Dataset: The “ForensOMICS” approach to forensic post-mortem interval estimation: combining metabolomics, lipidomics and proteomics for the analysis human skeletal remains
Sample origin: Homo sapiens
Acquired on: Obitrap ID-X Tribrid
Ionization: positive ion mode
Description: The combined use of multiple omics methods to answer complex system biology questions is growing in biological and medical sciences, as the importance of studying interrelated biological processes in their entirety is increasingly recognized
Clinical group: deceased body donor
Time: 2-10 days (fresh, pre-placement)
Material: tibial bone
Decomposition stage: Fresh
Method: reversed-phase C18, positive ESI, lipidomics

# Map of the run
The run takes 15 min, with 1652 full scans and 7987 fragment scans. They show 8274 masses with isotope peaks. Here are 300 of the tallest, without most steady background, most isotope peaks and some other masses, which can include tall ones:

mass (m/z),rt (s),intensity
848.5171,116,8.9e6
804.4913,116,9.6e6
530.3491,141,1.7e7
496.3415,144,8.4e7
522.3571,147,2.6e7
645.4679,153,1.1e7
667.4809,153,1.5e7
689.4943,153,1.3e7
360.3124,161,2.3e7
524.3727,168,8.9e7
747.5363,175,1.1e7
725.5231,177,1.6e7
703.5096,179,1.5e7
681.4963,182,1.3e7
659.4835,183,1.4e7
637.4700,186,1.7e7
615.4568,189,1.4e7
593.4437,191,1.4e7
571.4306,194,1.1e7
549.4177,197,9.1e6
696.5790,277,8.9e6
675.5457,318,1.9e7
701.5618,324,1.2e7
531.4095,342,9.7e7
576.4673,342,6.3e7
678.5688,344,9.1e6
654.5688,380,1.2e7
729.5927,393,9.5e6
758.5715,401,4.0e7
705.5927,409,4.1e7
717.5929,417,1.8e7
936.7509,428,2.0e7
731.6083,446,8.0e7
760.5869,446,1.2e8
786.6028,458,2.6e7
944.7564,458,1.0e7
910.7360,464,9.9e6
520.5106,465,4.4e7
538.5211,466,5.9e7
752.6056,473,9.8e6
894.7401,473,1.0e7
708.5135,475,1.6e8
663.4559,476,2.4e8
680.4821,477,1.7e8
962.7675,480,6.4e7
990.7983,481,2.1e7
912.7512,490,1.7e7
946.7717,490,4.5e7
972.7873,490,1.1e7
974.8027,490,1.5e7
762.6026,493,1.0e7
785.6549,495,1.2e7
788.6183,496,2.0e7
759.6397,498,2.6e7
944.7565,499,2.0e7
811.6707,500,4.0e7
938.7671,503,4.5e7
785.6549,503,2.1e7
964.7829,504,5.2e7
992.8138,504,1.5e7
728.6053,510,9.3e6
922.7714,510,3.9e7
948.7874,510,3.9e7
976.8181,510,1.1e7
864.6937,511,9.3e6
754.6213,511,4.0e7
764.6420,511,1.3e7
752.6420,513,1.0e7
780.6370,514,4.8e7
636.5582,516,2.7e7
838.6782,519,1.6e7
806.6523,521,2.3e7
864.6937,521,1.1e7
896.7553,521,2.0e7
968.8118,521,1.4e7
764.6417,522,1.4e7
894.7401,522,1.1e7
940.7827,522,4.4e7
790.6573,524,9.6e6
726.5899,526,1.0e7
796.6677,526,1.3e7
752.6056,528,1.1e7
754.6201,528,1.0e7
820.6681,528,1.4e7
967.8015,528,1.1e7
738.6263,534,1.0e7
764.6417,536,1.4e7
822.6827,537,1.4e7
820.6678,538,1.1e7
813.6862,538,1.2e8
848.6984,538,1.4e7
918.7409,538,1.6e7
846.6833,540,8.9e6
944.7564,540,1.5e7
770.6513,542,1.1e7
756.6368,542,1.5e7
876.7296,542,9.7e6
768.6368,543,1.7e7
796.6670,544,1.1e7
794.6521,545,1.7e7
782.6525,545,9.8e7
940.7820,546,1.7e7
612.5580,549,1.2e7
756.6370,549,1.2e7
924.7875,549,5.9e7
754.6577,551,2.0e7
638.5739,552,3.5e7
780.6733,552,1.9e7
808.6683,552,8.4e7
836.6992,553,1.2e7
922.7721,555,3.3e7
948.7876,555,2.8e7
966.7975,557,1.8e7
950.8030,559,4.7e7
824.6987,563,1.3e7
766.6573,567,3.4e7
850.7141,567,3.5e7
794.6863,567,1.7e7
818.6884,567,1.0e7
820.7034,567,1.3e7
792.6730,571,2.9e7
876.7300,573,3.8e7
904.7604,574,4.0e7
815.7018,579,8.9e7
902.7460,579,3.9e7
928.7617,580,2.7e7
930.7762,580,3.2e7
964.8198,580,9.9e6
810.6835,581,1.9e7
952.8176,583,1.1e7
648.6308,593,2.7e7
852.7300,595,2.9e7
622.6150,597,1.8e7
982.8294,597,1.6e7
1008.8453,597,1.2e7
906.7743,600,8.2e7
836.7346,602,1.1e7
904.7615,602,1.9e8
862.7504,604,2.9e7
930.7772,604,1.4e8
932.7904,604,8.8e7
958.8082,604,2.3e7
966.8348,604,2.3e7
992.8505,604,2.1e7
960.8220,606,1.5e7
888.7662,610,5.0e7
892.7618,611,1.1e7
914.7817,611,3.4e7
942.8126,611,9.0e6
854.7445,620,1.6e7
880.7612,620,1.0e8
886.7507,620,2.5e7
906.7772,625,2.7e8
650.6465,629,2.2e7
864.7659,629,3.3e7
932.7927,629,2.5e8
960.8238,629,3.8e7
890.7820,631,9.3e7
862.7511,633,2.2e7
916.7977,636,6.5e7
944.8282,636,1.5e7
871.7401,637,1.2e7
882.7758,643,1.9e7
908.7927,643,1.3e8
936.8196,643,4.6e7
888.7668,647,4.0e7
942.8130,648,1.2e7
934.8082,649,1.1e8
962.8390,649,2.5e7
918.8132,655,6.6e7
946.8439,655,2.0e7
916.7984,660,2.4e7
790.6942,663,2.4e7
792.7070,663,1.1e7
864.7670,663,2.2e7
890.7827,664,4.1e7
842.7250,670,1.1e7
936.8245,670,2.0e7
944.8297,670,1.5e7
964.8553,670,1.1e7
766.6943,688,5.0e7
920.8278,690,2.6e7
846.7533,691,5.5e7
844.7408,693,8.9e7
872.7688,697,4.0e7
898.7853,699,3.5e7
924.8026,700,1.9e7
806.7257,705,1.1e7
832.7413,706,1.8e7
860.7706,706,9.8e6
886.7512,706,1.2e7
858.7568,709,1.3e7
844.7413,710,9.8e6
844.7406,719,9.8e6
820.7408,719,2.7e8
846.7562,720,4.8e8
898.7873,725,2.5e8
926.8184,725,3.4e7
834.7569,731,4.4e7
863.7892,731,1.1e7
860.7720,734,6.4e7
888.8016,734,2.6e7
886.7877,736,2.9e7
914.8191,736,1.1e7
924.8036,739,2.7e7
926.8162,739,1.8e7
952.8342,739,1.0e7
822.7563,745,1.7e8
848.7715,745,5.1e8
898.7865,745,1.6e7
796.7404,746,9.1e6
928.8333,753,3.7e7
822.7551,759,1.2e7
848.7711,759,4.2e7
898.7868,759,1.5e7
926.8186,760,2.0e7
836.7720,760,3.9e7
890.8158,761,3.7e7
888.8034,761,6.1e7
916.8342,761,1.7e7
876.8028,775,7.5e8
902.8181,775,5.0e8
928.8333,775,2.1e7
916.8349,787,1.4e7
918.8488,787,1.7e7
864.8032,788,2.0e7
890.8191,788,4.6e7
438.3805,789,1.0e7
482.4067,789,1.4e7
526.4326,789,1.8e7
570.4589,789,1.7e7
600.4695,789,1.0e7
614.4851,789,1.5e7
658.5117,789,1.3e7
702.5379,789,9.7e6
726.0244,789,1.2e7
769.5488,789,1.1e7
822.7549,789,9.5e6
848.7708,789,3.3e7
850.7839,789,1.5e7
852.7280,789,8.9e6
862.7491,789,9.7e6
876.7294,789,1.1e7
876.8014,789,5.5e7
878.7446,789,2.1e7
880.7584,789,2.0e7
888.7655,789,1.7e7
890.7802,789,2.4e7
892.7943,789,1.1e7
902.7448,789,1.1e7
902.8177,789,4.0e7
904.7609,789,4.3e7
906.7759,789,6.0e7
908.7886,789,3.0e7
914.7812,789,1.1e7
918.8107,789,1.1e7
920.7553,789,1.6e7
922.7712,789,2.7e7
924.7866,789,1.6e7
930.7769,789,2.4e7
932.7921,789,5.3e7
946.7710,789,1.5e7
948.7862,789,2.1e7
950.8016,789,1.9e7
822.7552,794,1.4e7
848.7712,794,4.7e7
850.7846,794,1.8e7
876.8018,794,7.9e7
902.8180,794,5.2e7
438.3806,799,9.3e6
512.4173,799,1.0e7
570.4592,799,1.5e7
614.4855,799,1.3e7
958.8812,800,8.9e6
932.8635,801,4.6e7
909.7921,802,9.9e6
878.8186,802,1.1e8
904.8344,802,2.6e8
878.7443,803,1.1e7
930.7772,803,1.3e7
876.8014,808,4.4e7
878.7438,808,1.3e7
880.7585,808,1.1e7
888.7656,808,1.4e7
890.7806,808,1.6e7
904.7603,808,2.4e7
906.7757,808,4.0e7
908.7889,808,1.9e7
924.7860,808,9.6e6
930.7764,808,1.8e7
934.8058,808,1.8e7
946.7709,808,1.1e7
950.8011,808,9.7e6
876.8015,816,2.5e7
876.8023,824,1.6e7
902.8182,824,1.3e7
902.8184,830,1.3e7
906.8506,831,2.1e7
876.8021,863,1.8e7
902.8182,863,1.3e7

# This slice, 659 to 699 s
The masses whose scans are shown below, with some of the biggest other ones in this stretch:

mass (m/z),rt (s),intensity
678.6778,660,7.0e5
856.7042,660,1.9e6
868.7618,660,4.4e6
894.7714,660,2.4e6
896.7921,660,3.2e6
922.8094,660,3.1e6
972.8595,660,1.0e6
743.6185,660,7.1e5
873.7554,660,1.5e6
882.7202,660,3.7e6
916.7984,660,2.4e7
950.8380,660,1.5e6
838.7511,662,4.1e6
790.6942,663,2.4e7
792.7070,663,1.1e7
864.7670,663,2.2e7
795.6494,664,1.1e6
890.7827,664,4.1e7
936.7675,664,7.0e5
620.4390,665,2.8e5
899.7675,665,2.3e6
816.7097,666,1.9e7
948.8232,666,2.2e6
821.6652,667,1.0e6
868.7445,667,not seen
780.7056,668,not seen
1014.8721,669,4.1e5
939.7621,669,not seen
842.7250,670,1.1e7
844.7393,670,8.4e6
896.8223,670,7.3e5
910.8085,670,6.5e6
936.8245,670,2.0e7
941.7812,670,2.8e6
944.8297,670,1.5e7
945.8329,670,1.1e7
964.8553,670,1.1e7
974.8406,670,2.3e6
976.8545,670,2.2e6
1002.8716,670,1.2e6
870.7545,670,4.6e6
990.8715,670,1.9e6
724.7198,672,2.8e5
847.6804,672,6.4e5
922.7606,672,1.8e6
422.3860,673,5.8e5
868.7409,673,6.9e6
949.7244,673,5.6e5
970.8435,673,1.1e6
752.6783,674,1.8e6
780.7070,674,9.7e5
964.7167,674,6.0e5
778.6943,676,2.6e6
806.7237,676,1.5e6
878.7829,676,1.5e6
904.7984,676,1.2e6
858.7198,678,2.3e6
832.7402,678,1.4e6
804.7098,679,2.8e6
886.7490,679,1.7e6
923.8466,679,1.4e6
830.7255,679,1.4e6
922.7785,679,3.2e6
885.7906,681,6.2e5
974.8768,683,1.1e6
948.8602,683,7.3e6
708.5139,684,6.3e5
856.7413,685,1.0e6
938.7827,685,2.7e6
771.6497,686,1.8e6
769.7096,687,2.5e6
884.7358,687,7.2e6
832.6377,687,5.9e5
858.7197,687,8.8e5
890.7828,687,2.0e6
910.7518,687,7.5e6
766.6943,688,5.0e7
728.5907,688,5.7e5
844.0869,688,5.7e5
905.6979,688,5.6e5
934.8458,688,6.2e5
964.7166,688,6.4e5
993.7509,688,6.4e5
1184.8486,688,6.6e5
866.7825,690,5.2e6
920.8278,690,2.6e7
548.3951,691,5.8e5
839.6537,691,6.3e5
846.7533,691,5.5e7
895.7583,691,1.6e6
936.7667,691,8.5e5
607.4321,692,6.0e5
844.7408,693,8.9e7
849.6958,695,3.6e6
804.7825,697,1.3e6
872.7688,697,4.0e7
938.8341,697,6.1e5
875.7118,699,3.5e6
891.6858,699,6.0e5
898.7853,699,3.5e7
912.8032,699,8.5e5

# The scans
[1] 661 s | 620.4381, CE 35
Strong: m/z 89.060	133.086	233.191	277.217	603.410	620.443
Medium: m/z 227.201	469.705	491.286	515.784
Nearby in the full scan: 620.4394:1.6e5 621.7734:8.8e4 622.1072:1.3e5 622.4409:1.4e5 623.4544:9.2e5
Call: Fragments: 603.410 C32H59O10+, 133.086 C6H13O3+, 89.060 C4H9O2+. Likely formula C32H58O10 ([M+NH4]+, ion C32H62NO10+). Confidence 0.94.
Candidates for C32H58O10 [M+NH4]+, with the chance of each:
- Igepal CA, CC(C)(C)CC(C)(C)c1ccc(OCCOCCOCCOCCOCCOCCOCCOCCOCCO)cc1, p=0.29
- CCCCCCCCc1ccc(OCCOCCOCCOCCOCCOCCOCCOCCOCCO)cc1, p=0.17
- CCCCCCCCc1ccccc1OCCOCCOCCOCCOCCOCCOCCOCCOCCO, p=0.03
- none of these, p=0.51

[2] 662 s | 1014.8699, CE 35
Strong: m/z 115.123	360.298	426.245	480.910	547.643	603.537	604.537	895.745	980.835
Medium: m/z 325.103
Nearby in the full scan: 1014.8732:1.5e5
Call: Low-mass fragments fit 115.123 C6H15N2+. Formula: undetermined. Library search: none.

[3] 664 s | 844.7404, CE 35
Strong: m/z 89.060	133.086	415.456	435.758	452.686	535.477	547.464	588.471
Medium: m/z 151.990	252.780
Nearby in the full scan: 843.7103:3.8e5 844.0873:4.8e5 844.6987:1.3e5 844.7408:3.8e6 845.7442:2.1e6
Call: Tentative composition C53H98NO6+.

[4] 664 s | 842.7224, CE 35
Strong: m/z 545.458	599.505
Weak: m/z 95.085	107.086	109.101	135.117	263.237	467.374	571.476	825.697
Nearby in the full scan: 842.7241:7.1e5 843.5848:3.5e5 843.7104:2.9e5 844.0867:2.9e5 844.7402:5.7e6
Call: Likely formula C53H92O6 ([M+NH4]+, ion C53H96NO6+). Confidence 0.97. Class: Glycerolipids.

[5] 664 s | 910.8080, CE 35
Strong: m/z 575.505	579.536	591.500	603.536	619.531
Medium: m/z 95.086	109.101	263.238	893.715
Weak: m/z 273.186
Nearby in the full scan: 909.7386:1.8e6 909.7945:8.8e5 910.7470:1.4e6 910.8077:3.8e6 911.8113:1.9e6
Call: Tentative composition C55H108NO8+.

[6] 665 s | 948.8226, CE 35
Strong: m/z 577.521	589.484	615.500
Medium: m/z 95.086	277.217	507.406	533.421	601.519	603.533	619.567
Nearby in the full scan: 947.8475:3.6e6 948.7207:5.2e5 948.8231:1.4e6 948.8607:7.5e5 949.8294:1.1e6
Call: Low-mass fragments fit 95.086 C7H11+. Formula: undetermined. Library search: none.

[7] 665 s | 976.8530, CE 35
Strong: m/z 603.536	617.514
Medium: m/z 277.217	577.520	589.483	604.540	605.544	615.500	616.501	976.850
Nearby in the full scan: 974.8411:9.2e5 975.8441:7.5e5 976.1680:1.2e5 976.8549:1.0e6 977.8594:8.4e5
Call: Formula: undetermined. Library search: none.

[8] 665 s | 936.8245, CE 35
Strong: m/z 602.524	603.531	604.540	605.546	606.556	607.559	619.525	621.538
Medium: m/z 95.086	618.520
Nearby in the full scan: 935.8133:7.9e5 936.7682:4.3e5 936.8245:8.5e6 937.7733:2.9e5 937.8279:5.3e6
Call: Tentative composition C57H110NO8+.

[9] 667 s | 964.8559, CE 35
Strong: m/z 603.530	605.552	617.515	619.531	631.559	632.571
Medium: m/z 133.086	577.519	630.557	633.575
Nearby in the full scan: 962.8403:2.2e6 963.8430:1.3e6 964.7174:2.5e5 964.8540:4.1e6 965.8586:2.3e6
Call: Low-mass fragments fit 133.086 C6H13O3+. Formula: undetermined. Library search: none.

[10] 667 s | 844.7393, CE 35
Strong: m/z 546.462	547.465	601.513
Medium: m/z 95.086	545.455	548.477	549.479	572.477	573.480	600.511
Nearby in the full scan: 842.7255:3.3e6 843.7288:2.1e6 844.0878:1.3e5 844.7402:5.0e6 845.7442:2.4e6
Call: Peaks explained: 545.455 C35H61O4+, 95.086 C7H11+. Likely formula C53H94O6 ([M+NH4]+, ion C53H98NO6+).

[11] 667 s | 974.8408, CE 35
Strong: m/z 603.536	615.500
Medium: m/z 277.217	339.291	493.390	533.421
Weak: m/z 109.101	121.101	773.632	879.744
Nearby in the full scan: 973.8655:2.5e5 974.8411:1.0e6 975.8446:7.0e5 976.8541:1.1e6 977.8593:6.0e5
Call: Likely formula C60H108O8 ([M+NH4]+, ion C60H112NO8+). Confidence 0.79.
Candidates for C60H108O8 [M+NH4]+, with the chance of each:
- Anhydrosorbitol trioleate, CCCCCCCCC=CCCCCCCCC(=O)OCC(OC(=O)CCCCCCCC=CCCCCCCCC)C1OCC(O)C1OC(=O)CCCCCCCC=CCCCCCCCC, p=0.11
- none of these, p=0.89

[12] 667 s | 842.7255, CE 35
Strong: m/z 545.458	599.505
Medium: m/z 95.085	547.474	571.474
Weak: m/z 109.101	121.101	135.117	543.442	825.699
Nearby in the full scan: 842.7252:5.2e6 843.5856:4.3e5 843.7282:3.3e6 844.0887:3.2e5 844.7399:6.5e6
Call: Fragments: 599.505 C39H67O4+, 571.474 C37H63O4+, 547.474 C35H63O4+, 545.458 C35H61O4+. Lipid: TG 50:5 (C53H92O6, [M+NH4]+).

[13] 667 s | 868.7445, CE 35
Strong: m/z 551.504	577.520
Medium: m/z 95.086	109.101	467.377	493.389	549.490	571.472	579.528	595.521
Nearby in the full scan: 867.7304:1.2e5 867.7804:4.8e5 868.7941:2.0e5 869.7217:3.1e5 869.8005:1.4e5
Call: Tentative composition C55H98NO6+.

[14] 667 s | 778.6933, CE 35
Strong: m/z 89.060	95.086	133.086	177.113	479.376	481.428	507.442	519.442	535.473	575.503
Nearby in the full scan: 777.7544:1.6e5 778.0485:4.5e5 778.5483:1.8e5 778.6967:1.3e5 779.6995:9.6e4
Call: Likely formula C48H88O6 ([M+NH4]+, ion C48H92NO6+). Confidence 0.92. Class: Glycerolipids.

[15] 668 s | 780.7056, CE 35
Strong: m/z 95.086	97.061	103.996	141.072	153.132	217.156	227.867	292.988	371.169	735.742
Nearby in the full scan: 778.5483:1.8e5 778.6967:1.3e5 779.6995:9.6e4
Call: Tentative composition C48H94NO6+. This scan alone may not settle the call. Much of the strong signal is not assigned to this ion.

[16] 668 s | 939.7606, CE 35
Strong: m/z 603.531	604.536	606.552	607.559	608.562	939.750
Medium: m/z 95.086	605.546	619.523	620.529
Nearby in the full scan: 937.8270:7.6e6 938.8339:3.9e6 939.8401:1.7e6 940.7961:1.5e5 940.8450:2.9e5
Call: Tentative composition C57H104NaO8+. Another ion of the same compound would help confirm this.

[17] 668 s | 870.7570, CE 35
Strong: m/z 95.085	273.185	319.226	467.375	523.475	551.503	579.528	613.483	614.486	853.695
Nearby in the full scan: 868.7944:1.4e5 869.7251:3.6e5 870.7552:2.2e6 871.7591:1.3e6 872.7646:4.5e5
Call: Tentative composition C55H100NO6+. Confidence 0.80. Class: Glycerolipids.

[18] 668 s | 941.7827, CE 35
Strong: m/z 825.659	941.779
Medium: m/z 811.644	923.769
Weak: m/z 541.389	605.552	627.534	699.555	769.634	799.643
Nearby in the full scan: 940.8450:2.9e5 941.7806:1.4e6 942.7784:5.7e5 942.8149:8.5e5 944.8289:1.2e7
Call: Precursor loses H2O to 923.769. Tentative composition C57H106NaO8+.

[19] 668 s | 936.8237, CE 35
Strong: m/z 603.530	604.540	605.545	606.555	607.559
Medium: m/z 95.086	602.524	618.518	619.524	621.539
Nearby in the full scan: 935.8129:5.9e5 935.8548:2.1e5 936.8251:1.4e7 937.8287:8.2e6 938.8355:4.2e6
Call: Tentative composition C57H110NO8+.

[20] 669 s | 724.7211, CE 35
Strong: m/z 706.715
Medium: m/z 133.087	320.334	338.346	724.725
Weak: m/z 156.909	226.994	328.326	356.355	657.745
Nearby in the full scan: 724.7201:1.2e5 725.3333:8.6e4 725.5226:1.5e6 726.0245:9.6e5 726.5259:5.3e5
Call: Tentative composition C46H94NO4+. This scan alone may not settle the call.

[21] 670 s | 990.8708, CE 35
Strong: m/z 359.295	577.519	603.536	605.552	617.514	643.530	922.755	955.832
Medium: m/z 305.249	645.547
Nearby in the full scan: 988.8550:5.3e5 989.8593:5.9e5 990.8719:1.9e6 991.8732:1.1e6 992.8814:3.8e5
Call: Precursor loses H2O + NH3 to 955.832. Formula: undetermined. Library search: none.

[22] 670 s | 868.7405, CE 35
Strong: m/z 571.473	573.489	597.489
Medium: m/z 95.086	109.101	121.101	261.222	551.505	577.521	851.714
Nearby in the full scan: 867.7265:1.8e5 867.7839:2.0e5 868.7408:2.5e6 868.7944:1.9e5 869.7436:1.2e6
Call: Lipid: TG 52:6 (C55H94O6, [M+NH4]+).

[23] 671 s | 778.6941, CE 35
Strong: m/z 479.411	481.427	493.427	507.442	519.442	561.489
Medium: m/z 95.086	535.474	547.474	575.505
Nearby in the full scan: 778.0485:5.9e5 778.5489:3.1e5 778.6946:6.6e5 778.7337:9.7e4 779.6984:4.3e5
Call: Tentative composition C48H92NO6+.

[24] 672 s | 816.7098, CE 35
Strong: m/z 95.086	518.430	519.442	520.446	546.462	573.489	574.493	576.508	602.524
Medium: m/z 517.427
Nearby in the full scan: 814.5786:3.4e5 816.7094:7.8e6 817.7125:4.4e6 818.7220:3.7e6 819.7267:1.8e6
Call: Peaks explained: 573.489 C37H65O4+, 519.442 C33H59O4+, 517.427 C33H57O4+, 95.086 C7H11+. triacylglycerol; TG 48:4; C51H90O6; [M+NH4]+.

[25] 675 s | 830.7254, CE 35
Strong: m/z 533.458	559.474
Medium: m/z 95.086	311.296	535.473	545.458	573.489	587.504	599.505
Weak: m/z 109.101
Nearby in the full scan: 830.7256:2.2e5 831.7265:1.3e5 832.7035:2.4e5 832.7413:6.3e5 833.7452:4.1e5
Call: Fragment formulas: 559.474 C36H63O4+, 533.458 C34H61O4+. [M+NH4]+ of TG 49:4, C52H92O6 (rule-based lipid annotation).

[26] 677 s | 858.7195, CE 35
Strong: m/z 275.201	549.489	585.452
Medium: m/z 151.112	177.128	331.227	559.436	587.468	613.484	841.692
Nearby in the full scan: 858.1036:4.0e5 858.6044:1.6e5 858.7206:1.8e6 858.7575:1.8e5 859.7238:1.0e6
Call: Precursor loses NH3 to 841.692. Peaks explained: 841.692 C53H93O7+, 613.484 C39H65O5+, 587.468 C37H63O5+, 585.452 C37H61O5+, 549.489 C35H65O4+, 275.201 C18H27O2+. Tentative composition C53H96NO7+.

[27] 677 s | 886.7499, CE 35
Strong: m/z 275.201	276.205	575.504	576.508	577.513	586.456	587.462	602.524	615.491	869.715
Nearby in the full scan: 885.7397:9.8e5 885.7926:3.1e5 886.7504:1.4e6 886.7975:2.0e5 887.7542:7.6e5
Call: The ion is C53H101NNaO7+. Another ion of the same compound would help confirm this. Confidence 0.94.

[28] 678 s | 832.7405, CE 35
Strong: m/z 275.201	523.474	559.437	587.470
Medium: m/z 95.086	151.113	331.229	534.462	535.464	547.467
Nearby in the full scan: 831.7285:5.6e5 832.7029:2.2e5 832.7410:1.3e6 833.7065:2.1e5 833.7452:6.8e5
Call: Fragments: 523.474 C33H63O4+, 275.201 C18H27O2+, 151.113 C10H15O+, 95.086 C7H11+. Likely formula C52H94O6 ([M+NH4]+, ion C52H98NO6+). Confidence 0.91. Class: Glycerolipids.

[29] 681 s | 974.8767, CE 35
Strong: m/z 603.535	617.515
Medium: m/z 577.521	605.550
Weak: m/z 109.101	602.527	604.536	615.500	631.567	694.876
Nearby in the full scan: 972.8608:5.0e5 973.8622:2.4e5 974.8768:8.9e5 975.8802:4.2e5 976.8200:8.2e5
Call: Low-mass fragments fit 109.101 C8H13+. Formula: undetermined. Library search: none.

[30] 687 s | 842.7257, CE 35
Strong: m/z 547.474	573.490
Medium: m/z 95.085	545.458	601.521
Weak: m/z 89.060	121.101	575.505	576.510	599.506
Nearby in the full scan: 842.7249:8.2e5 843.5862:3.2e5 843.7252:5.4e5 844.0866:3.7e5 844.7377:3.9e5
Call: Likely formula C53H92O6 ([M+NH4]+, ion C53H96NO6+). Confidence 0.98. Class: Glycerolipids.

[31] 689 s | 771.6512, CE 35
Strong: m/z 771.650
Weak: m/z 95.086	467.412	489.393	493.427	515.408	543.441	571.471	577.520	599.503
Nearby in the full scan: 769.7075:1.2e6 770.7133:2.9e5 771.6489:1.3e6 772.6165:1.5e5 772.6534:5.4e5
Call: Likely formula C47H88O6 ([M+Na]+, ion C47H88NaO6+). Confidence 0.94. Class: Glycerolipids.

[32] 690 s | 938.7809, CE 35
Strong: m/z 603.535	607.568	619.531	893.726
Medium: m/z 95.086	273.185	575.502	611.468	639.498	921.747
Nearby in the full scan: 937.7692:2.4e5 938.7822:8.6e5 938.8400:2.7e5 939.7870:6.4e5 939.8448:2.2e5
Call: Low-mass fragments fit 95.086 C7H11+. Formula: undetermined. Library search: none.

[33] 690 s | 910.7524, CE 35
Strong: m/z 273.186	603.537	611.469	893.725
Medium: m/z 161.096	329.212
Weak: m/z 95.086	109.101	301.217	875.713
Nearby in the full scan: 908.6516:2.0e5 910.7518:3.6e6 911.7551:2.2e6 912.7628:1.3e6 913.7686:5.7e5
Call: Precursor loses NH3 to 893.725. Tentative composition C55H101NNaO7+. Another ion of the same compound would help confirm this.

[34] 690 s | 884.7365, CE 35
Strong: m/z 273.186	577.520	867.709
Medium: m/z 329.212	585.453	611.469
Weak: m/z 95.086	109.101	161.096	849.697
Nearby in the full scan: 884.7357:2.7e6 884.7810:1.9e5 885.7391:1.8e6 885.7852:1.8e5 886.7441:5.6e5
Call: Precursor loses NH3 to 867.709. Tentative composition C55H98NO7+.

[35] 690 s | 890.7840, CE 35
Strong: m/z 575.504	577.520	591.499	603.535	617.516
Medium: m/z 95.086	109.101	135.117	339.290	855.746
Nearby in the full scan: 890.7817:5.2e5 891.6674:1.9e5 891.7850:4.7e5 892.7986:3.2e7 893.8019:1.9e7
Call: The ion is C55H104NO7+. Confidence 1.00. Class: Glycerolipids.

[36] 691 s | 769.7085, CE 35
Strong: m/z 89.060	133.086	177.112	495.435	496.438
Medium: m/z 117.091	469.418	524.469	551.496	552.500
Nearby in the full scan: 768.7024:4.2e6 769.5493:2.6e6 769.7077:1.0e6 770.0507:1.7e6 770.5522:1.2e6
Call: Low-mass fragments fit 133.086 C6H13O3+, 117.091 C6H13O2+, 89.060 C4H9O2+. Formula: undetermined. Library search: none. The spectrum may be mixed.

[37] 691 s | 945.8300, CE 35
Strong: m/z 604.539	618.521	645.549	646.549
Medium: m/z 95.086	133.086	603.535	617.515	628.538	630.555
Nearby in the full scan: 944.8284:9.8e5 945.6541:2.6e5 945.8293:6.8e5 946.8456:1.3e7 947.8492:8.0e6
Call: Tentative composition C59H110NO7+. What was isolated is the M+1 isotope of that ion.

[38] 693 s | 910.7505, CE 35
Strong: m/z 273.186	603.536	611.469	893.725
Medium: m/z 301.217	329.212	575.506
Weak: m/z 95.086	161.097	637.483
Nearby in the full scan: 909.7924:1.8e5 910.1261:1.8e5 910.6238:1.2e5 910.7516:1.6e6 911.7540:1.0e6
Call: Precursor loses NH3 to 893.725. Tentative composition C55H101NNaO7+. Another ion of the same compound would help confirm this. Confidence 0.68.

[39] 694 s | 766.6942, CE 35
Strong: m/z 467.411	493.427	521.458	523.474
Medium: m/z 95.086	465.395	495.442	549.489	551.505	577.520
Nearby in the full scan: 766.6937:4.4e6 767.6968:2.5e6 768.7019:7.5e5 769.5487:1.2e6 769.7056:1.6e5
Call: Comes out with scan 31, and the two masses fit one molecule, C47H88O6, as [M+Na]+ there and [M+NH4]+ here. Level 3: TG 44:1 | C47H88O6 | [M+NH4]+.

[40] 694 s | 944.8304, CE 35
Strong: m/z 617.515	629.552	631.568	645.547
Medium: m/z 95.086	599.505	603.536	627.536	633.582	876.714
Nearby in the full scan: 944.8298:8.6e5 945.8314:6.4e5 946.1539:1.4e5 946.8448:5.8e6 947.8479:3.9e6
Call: The ion is C59H110NO7+. Confidence 0.95. Class: Glycerolipids.

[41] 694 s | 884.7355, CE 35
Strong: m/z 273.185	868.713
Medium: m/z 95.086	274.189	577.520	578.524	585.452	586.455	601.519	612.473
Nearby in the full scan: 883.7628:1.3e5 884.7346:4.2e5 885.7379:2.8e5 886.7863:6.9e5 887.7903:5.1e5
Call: Tentative composition C55H98NO7+.

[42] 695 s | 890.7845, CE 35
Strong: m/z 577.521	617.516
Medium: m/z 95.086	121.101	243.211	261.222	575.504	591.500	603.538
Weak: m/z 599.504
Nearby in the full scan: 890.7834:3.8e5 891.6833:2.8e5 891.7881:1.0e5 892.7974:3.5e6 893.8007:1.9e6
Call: Likely formula C55H100O7 ([M+NH4]+, ion C55H104NO7+). Confidence 0.96. Class: Glycerolipids.

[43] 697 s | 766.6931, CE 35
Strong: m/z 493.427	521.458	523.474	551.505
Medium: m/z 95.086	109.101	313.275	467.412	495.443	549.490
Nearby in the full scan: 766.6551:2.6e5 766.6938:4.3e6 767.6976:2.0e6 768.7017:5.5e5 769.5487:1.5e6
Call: Elutes with scan 31, and together they fit one molecule, C47H88O6, as [M+Na]+ there and [M+NH4]+ here. Level 3: TG 44:1 | C47H88O6 | [M+NH4]+. Sum composition; the individual chains are not resolved.

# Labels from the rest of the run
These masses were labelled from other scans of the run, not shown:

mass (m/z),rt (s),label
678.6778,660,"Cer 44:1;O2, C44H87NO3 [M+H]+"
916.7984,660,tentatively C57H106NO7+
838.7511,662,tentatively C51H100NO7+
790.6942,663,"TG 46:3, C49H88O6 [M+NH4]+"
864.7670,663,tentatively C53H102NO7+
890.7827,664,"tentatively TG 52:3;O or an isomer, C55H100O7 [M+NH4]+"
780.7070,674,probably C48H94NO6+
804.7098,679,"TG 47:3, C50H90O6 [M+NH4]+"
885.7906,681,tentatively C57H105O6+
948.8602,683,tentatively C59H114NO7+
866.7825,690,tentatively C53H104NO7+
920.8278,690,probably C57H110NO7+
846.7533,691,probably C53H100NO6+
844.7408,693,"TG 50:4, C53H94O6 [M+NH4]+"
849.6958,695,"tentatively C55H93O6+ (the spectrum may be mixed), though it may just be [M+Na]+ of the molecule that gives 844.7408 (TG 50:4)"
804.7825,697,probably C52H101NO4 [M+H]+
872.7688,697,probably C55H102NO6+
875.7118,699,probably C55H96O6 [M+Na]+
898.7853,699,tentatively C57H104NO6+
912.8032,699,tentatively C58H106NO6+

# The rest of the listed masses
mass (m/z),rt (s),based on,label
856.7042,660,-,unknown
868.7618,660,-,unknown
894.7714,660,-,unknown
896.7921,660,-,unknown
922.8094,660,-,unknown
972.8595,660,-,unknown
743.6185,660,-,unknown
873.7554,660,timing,probably [M+H]+ of the molecule that gives 890.7827 (tentatively TG 52:3;O or an isomer)
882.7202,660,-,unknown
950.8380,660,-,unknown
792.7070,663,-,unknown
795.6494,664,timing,probably [M+Na]+ of the molecule that gives 790.6942 (TG 46:3)
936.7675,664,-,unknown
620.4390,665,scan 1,probably C32H58O10 [M+NH4]+
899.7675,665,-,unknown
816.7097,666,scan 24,"TG 48:4, C51H90O6 [M+NH4]+"
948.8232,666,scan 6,unknown
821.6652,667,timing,probably [M+Na]+ of the molecule that gives 816.7097 (TG 48:4)
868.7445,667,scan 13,"tentatively C55H98NO6+ (not in the survey scan, so doubtful)"
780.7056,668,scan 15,"tentatively C48H94NO6+ (the spectrum may be mixed) (not in the survey scan, so doubtful)"
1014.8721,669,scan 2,unknown
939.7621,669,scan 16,"tentatively C57H104NaO8+ (not in the survey scan, so doubtful)"
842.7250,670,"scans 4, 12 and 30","TG 50:5, C53H92O6 [M+NH4]+"
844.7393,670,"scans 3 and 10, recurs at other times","probably C53H94O6 [M+NH4]+ (perhaps background, or a peak's tail)"
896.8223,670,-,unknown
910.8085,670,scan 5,tentatively C55H108NO8+
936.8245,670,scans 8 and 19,tentatively C57H110NO8+
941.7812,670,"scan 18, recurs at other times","tentatively C57H106NaO8+ (perhaps background, or a peak's tail)"
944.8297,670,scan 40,C59H110NO7+
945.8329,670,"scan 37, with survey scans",probably an isotope peak of 944.8297
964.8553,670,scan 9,unknown
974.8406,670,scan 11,probably C60H108O8 [M+NH4]+
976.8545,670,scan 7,unknown
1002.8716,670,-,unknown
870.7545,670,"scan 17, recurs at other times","tentatively C55H100NO6+ (perhaps background, or a peak's tail)"
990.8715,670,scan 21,unknown
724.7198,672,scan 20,tentatively C46H94NO4+
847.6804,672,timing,probably [M+Na]+ of the molecule that gives 842.7250 (TG 50:5)
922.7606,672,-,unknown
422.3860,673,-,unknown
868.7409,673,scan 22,"TG 52:6, C55H94O6 [M+NH4]+"
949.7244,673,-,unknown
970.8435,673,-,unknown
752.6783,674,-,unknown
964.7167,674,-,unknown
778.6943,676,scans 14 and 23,probably C48H88O6 [M+NH4]+
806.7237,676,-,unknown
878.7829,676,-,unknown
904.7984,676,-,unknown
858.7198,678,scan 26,tentatively C53H96NO7+
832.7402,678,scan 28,probably C52H94O6 [M+NH4]+
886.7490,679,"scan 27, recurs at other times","probably C53H101NNaO7+ (perhaps background, or a peak's tail)"
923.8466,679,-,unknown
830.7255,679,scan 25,"TG 49:4, C52H92O6 [M+NH4]+"
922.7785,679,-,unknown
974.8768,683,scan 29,unknown
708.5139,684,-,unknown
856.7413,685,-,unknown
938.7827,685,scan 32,unknown
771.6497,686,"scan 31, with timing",probably [M+Na]+ of the molecule that gives 766.6943 (TG 44:1)
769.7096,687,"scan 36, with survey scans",probably an isotope peak of 766.6943
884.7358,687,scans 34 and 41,tentatively C55H98NO7+
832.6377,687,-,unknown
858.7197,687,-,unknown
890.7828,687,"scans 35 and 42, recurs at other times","probably C55H100O7 [M+NH4]+ (perhaps background, or a peak's tail)"
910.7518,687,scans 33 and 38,tentatively C55H101NNaO7+
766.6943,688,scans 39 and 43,"TG 44:1, C47H88O6 [M+NH4]+"
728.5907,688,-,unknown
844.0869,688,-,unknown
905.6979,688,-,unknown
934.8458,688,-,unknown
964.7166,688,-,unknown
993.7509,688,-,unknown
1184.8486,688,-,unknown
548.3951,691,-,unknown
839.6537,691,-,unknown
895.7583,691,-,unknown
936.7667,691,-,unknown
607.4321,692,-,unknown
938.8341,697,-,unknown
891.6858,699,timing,probably [M+K]+ of the molecule that gives 875.7118 (C55H96O6)

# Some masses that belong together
- At 663 s, 2 masses probably come from one molecule, TG 46:3 (C49H88O6): 790.6942 [M+NH4]+ and 795.6494 [M+Na]+.
- At 664 s, 2 masses probably come from one molecule, tentatively TG 52:3;O or an isomer (C55H100O7): 890.7827 [M+NH4]+ and 873.7554 [M+H]+.
- At 666 s, 2 masses probably come from one molecule, TG 48:4 (C51H90O6): 816.7097 [M+NH4]+ and 821.6652 [M+Na]+.
- At 670 s, 2 masses probably come from one molecule, TG 50:5 (C53H92O6): 842.7250 [M+NH4]+ and 847.6804 [M+Na]+.
- At 688 s, 2 masses probably come from one molecule, TG 44:1 (C47H88O6): 766.6943 [M+NH4]+ and 771.6497 [M+Na]+.
- At 699 s, 2 masses probably come from one molecule, C55H96O6: 875.7118 [M+Na]+ and 891.6858 [M+K]+.